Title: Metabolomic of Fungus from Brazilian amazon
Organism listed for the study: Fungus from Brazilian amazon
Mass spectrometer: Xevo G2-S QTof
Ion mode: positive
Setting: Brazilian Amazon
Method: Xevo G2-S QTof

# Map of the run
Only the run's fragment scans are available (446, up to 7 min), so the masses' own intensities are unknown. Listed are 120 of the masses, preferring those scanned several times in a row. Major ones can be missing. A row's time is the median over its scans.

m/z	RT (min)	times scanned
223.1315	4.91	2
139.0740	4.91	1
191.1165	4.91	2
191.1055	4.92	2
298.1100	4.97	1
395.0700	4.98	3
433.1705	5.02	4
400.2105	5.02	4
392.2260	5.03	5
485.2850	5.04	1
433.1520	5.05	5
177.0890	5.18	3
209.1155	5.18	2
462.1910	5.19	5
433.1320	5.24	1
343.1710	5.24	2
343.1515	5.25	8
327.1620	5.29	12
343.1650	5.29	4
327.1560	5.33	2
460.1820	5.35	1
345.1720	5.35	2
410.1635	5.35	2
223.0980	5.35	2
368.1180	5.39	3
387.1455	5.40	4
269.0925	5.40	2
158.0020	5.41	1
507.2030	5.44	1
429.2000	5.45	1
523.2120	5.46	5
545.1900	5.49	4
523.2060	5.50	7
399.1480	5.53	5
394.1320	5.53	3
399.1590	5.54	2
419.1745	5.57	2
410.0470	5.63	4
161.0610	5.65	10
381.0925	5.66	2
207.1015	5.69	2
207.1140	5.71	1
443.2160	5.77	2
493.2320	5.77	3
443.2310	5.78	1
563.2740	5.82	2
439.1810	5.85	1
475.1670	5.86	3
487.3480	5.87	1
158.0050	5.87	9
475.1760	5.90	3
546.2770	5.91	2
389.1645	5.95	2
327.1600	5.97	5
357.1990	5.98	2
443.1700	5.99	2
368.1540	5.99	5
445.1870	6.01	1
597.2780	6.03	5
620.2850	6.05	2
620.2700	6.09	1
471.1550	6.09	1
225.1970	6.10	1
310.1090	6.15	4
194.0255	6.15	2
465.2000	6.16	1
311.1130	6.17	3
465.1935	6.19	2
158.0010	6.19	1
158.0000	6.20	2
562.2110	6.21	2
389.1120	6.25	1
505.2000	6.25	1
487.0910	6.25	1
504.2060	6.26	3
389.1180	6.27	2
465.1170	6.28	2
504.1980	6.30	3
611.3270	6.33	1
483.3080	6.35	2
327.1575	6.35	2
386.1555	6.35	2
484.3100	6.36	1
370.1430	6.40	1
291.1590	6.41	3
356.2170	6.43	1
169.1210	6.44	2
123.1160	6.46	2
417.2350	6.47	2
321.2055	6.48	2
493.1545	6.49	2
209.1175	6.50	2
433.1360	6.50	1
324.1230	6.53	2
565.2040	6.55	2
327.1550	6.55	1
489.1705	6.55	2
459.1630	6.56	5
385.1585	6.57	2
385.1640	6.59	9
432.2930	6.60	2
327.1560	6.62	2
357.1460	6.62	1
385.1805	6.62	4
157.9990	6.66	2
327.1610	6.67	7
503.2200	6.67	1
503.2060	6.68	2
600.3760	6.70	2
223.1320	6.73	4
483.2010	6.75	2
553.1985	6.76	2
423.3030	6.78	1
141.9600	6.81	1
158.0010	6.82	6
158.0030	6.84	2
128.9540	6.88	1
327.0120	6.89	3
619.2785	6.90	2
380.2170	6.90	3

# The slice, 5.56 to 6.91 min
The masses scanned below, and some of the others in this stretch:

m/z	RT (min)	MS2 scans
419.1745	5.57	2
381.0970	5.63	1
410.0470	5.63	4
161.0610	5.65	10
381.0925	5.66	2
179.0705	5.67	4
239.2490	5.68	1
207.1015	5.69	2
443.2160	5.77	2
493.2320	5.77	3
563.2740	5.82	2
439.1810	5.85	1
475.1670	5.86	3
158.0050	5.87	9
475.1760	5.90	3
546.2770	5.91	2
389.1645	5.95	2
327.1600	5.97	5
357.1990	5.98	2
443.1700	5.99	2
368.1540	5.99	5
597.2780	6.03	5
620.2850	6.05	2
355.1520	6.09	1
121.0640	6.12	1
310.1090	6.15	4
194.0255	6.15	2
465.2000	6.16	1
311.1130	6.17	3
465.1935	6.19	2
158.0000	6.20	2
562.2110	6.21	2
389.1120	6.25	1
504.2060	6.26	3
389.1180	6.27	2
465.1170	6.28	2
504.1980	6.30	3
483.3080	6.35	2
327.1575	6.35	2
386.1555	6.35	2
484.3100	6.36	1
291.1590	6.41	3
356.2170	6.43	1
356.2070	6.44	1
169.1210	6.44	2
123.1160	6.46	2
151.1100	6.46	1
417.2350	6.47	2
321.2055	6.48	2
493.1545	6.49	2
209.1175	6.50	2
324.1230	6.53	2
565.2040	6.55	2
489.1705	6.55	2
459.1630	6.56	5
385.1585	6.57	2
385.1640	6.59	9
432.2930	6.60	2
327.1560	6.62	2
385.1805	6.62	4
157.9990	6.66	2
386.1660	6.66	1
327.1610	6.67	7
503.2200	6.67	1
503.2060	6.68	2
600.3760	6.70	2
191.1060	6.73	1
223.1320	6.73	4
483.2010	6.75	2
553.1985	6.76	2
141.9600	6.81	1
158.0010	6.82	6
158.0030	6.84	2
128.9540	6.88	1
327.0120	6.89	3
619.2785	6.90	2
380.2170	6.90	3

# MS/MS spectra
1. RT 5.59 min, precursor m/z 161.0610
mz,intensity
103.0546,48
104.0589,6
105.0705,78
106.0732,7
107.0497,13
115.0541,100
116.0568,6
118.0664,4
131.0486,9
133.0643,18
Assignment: C10H9O2+; most likely C10H8O2 as [M+H]+. No structure assigned.
Assigned peaks:
103.0546 C8H7+ loss of C2H2O2
105.0705 C8H9+ loss of C2O2
107.0497 C7H7O+ loss of C3H2O
115.0541 C9H7+ loss of CH2O2
131.0486 C9H7O+ loss of CH2O
133.0643 C9H9O+ loss of CO

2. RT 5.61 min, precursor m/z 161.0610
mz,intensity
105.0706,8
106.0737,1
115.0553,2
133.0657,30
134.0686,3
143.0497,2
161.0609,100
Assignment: Composition C10H9O2+; not identified further.
Assigned peaks:
105.0706 C8H9+ loss of C2O2
133.0657 C9H9O+ loss of CO
143.0497 C10H7O+ loss of H2O
161.0609 precursor

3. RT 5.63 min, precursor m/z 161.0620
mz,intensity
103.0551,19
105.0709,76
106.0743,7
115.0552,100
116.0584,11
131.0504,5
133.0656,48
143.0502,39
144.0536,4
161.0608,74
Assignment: C10H9O2+; most likely C10H8O2 as [M+H]+. No structure assigned.
Assigned peaks:
103.0551 C8H7+ loss of C2H2O2
115.0552 C9H7+ loss of CH2O2
133.0656 C9H9O+ loss of CO
161.0608 precursor

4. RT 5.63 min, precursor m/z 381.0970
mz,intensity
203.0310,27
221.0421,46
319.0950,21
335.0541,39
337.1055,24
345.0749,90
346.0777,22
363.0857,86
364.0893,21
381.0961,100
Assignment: Tentative composition C21H17O7+.

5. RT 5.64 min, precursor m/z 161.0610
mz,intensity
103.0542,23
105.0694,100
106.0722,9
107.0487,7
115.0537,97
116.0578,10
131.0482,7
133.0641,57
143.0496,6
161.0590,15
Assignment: C10H9O2+; most likely C10H8O2 as [M+H]+. No structure assigned.
Assigned peaks:
103.0542 C8H7+ loss of C2H2O2
105.0694 C8H9+ loss of C2O2
107.0487 C7H7O+ loss of C3H2O
115.0537 C9H7+ loss of CH2O2
131.0482 C9H7O+ loss of CH2O
133.0641 C9H9O+ loss of CO
143.0496 C10H7O+ loss of H2O
161.0590 precursor

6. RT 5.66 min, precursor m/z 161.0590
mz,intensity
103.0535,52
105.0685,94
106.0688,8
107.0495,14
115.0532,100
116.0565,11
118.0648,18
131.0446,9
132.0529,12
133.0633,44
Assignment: C10H9O2+; most likely C10H8O2 as [M+H]+. No structure assigned.

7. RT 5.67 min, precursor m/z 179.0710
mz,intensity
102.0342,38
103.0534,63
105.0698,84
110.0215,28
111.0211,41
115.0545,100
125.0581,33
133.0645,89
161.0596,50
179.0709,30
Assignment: C10H11O3+; most likely C10H10O3 as [M+H]+. No structure assigned.
Candidates for C10H10O3 [M+H]+, with the chance of each:
Mellein, CC1Cc2cccc(O)c2C(=O)O1: 0.11
none of these: 0.89
Assigned peaks:
103.0534 C8H7+ loss of C2H4O3
105.0698 C8H9+ loss of C2H2O3
115.0545 C9H7+ loss of CH2O2 + H2O
133.0645 C9H9O+ loss of CH2O2
161.0596 C10H9O2+ loss of H2O
179.0709 precursor

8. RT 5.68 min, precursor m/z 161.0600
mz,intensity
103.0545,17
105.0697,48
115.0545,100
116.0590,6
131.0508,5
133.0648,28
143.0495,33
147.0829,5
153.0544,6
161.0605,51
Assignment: C10H9O2+; most likely C10H8O2 as [M+H]+. No structure assigned.
Assigned peaks:
103.0545 C8H7+ loss of C2H2O2
105.0697 C8H9+ loss of C2O2
115.0545 C9H7+ loss of CH2O2
133.0648 C9H9O+ loss of CO
143.0495 C10H7O+ loss of H2O
161.0605 precursor

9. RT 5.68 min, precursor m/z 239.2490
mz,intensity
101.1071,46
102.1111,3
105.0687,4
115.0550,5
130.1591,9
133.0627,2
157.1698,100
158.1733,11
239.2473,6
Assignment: C15H31N2+; most likely C15H30N2 as [M+H]+. No structure assigned. Class: Organonitrogen compounds.
Candidates for C15H30N2 [M+H]+, with the chance of each:
CCCCN(C=NC1CCCCC1)CCCC (in silico): 0.18
none of these: 0.82
Assigned peaks:
101.1071 C5H13N2+ loss of C10H18
130.1591 C8H20N+ loss of C7H11N
157.1698 C9H21N2+ loss of C6H10
239.2473 precursor

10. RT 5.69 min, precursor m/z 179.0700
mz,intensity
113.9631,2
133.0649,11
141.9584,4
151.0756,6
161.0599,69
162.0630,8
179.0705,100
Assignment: [M+H]+ of C10H10O3; best candidate, uncertain: 4-Methoxycinnamic acid, COc1ccc(C=CC(=O)O)cc1. Class: Cinnamic acids and derivatives.
Candidates for C10H10O3 [M+H]+, with the chance of each:
4-Methoxycinnamic acid, COc1ccc(C=CC(=O)O)cc1: 0.68
none of these: 0.32
Assigned peaks:
133.0649 C9H9O+ loss of CH2O2
151.0756 C9H11O2+ loss of CO
161.0599 C10H9O2+ loss of H2O
179.0705 precursor

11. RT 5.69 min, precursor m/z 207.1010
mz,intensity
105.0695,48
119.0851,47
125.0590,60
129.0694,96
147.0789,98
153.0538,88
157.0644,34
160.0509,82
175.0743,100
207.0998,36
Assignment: Tentative composition C12H15O3+.
Candidates for C12H14O3 [M+H]+, with the chance of each:
2-methoxy-8a-methyl-5,8-dihydro-4aH-naphthalene-1,4-dione, COC1=CC(=O)C2CC=CCC2(C)C1=O: 0.10
none of these: 0.90
Assigned peaks:
105.0695 C8H9+ loss of C4H6O3
119.0851 C9H11+ loss of C3H4O3
125.0590 C7H9O2+ loss of C5H6O
129.0694 C10H9+ loss of C2H6O3
153.0538 C8H9O3+ loss of C4H6
157.0644 C11H9O+
207.0998 precursor

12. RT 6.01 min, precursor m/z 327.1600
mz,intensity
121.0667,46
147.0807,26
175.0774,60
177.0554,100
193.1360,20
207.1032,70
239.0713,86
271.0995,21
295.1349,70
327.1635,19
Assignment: Probably not a sample metabolite as such: calcium adduct ion, CaC17H28O2Na+.

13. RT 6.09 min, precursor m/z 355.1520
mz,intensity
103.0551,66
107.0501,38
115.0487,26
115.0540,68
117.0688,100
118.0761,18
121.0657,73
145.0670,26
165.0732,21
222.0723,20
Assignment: Tentative composition C19H24NaO5+.
Assigned peaks:
103.0551 C8H7+
107.0501 C7H7O+
115.0540 C9H7+

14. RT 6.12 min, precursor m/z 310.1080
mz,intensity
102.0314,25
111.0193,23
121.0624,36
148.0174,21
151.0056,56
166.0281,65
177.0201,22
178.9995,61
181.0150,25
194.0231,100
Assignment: Likely metal adduct ion.

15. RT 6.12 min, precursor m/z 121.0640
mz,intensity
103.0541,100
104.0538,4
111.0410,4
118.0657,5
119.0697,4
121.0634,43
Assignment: Tentative composition C8H9O+.
Assigned peaks:
103.0541 C8H7+ loss of H2O

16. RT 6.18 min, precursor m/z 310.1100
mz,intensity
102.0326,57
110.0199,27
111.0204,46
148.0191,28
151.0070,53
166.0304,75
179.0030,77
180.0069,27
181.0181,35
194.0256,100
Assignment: Likely metal adduct ion.

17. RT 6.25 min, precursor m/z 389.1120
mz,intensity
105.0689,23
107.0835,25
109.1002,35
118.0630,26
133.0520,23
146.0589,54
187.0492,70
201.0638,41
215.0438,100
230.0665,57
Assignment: Tentative composition C20H16F3N2O3+.

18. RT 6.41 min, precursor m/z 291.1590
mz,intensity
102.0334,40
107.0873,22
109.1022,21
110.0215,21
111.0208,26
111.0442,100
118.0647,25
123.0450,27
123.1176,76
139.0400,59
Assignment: Tentative composition C17H23O4+.

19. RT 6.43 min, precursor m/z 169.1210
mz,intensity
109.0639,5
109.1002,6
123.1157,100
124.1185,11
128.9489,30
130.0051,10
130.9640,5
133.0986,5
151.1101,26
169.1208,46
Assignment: Tentative composition C10H17O2+. Another ion of the same compound would help confirm this.

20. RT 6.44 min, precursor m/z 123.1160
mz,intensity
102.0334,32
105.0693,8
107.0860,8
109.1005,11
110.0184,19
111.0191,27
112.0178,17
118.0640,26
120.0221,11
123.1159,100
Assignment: Tentative composition C9H15+. Possibly formed in the source. Some main peaks are unassigned, so the spectrum may be mixed.

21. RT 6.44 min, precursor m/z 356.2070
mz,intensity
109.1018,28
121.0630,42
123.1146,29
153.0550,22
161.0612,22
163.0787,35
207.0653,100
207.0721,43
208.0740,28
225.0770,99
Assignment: Tentative composition C18H30NO6+. Some main peaks are unassigned, so the spectrum may be mixed.

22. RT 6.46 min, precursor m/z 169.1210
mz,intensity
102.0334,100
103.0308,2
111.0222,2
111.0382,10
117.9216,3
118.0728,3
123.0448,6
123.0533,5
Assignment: Tentative composition C10H17O2+. Another ion of the same compound would help confirm this. Some main peaks are unassigned, so the spectrum may be mixed.

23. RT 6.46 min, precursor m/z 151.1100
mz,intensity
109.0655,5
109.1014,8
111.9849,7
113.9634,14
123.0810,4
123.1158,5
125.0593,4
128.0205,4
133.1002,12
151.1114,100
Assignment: Composition C10H15O+; not identified further.

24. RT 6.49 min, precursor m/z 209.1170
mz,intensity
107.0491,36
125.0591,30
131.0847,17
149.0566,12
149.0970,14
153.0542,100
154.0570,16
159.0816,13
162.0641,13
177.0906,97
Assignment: C12H17O3+; most likely C12H16O3 as [M+H]+. No structure assigned.
Candidates for C12H16O3 [M+H]+, with the chance of each:
Primin, CCCCCC1=CC(=O)C=C(OC)C1=O: 0.06
6-methoxy-2,2-dimethyl-3,4-dihydrochromen-7-ol, COc1cc2c(cc1O)OC(C)(C)CC2: 0.04
2-methoxy-5-pentylcyclohexa-2,5-diene-1,4-dione, CCCCCC1=CC(=O)C(OC)=CC1=O: 0.03
none of these: 0.87
Assigned peaks:
107.0491 C7H7O+ loss of C5H10O2
125.0591 C7H9O2+ loss of C5H8O
131.0847 C10H11+ loss of C2H6O3
149.0970 C10H13O+ loss of C2H4O2
153.0542 C8H9O3+ loss of C4H8
177.0906 C11H13O2+ loss of CH4O

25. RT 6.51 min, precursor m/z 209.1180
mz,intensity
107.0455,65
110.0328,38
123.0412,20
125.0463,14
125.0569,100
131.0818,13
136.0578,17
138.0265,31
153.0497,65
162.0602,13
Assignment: Composition C12H17O3+; not identified further. Some main peaks are unassigned, so the spectrum may be mixed.

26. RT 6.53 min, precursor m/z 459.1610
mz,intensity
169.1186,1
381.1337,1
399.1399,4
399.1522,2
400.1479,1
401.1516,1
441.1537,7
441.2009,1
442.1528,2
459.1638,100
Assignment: Tentative composition C22H28NaO9+.

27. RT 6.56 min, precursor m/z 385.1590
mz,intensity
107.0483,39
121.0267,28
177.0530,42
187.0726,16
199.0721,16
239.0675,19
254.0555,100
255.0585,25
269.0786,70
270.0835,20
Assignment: Tentative composition C20H26NaO6+. This scan alone may not settle the call.
Assigned peaks:
107.0483 C7H7O+
121.0267 C5H6NaO2+
177.0530 C8H10NaO3+
187.0726 C10H12NaO2+ loss of C10H14O4
199.0721 C11H12NaO2+ loss of C9H14O4
239.0675 C13H12NaO3+ loss of C7H14O3
254.0555 C13H11NaO4+•
269.0786 C14H14NaO4+ loss of C6H12O2

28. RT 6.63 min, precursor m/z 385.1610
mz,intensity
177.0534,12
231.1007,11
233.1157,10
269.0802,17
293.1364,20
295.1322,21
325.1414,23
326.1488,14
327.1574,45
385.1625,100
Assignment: Tentative composition C20H26NaO6+.
Assigned peaks:
231.1007 C14H15O3+ loss of C6H11NaO3
233.1157 C12H18NaO3+ loss of C8H8O3
293.1364 C14H22NaO5+ loss of C6H4O
295.1322 C19H19O3+
325.1414 C18H22NaO4+ loss of C2H4O2
326.1488 C18H23NaO4+•
327.1574 C18H24NaO4+ loss of C2H2O2
385.1625 precursor

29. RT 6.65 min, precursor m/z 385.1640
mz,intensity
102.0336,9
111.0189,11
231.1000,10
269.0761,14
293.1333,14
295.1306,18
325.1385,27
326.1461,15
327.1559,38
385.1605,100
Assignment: Tentative composition C20H26NaO6+.

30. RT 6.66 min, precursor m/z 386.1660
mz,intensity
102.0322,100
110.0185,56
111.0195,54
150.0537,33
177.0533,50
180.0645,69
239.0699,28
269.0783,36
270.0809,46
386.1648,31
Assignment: Tentative composition C20H26NaO6+. What was isolated is the M+1 isotope of that ion.

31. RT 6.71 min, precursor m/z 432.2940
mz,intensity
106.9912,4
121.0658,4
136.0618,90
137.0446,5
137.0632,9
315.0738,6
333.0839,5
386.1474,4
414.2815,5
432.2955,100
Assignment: C23H38N5O3+; most likely C23H37N5O3 as [M+H]+. No structure assigned.
Candidates for C23H37N5O3 [M+H]+, with the chance of each:
O=C(O)CCCCCCCCCCCCCCCCC(=O)Nc1ncnc2nc[nH]c12 (in silico): 0.15
none of these: 0.85
Assigned peaks:
136.0618 C5H6N5+
432.2955 precursor

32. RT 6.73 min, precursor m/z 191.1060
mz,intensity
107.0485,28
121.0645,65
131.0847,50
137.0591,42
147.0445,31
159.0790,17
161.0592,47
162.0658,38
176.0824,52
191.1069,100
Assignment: Composition C12H15O2+; not identified further.
Assigned peaks:
107.0485 C7H7O+ loss of C5H8O
131.0847 C10H11+ loss of C2H4O2
137.0591 C8H9O2+ loss of C4H6
147.0445 C9H7O2+ loss of C3H8
161.0592 C10H9O2+ loss of C2H6
176.0824 C11H12O2+•
191.1069 precursor

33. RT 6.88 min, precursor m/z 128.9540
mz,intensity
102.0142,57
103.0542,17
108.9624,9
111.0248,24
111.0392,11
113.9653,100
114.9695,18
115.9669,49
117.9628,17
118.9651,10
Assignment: Likely inorganic or metal-containing ion.

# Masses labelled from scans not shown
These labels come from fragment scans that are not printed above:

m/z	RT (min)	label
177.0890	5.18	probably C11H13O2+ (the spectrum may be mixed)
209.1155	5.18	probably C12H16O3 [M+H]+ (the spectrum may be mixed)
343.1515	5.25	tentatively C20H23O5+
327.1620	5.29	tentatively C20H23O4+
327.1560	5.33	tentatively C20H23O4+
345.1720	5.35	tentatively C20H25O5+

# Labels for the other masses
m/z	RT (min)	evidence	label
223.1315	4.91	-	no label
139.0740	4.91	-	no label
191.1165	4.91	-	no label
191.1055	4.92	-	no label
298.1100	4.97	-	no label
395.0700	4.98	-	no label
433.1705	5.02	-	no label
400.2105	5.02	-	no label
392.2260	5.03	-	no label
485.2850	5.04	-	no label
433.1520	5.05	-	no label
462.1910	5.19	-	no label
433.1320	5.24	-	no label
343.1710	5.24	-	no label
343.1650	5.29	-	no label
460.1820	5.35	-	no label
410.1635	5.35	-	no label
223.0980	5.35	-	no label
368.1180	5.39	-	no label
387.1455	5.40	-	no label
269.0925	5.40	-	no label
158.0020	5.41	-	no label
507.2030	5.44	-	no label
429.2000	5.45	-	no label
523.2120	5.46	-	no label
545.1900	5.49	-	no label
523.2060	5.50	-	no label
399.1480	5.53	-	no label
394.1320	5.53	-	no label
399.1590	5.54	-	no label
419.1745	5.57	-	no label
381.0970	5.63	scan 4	tentatively C21H17O7+
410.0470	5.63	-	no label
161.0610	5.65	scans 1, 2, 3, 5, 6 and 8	probably C10H8O2 [M+H]+
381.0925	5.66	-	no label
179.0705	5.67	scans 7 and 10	tentatively 4-Methoxycinnamic acid, C10H10O3 [M+H]+
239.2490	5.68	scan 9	probably C15H30N2 [M+H]+
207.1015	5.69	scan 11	tentatively C12H15O3+
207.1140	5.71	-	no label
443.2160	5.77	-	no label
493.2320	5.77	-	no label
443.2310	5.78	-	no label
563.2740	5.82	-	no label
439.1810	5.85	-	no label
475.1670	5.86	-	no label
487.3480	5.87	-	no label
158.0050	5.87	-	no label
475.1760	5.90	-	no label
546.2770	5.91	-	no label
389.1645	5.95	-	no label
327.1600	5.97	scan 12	probably a calcium adduct ion
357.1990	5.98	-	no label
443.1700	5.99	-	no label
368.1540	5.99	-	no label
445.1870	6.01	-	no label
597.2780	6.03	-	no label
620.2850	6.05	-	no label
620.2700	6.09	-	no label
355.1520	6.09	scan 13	tentatively C19H24NaO5+
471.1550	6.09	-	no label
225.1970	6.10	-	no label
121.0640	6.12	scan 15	tentatively C8H9O+
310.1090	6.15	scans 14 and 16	probably a metal adduct ion
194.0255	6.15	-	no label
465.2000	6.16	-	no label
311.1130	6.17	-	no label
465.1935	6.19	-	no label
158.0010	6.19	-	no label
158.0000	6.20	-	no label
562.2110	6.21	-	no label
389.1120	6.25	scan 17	tentatively C20H16F3N2O3+
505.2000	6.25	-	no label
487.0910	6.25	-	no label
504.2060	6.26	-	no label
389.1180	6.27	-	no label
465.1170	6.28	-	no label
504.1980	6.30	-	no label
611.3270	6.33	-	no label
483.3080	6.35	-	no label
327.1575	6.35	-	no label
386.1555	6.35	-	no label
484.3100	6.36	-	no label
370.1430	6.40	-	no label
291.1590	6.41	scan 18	tentatively C17H23O4+
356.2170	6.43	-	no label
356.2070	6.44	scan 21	tentatively C18H30NO6+ (the spectrum may be mixed)
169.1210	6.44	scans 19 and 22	tentatively C10H17O2+
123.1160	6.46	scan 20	tentatively C9H15+ (the spectrum may be mixed)
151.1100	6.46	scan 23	probably C10H15O+
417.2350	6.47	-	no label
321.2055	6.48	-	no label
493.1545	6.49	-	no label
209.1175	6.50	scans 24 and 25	probably C12H16O3 [M+H]+
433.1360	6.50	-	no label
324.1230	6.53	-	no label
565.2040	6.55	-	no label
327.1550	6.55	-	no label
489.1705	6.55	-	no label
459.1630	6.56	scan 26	tentatively C22H28NaO9+
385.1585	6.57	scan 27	tentatively C20H26NaO6+
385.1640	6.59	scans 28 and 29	tentatively C20H26NaO6+
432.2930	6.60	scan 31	probably C23H37N5O3 [M+H]+
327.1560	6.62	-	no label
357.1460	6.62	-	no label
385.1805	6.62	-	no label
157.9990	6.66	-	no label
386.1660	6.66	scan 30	perhaps an isotope peak of C20H26NaO6+
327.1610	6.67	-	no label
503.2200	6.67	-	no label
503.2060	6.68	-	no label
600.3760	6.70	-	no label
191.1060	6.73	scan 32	C12H15O2+
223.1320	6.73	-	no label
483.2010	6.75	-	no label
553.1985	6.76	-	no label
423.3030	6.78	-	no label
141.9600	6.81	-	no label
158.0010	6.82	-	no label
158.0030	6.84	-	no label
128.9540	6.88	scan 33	probably an inorganic or metal-containing ion
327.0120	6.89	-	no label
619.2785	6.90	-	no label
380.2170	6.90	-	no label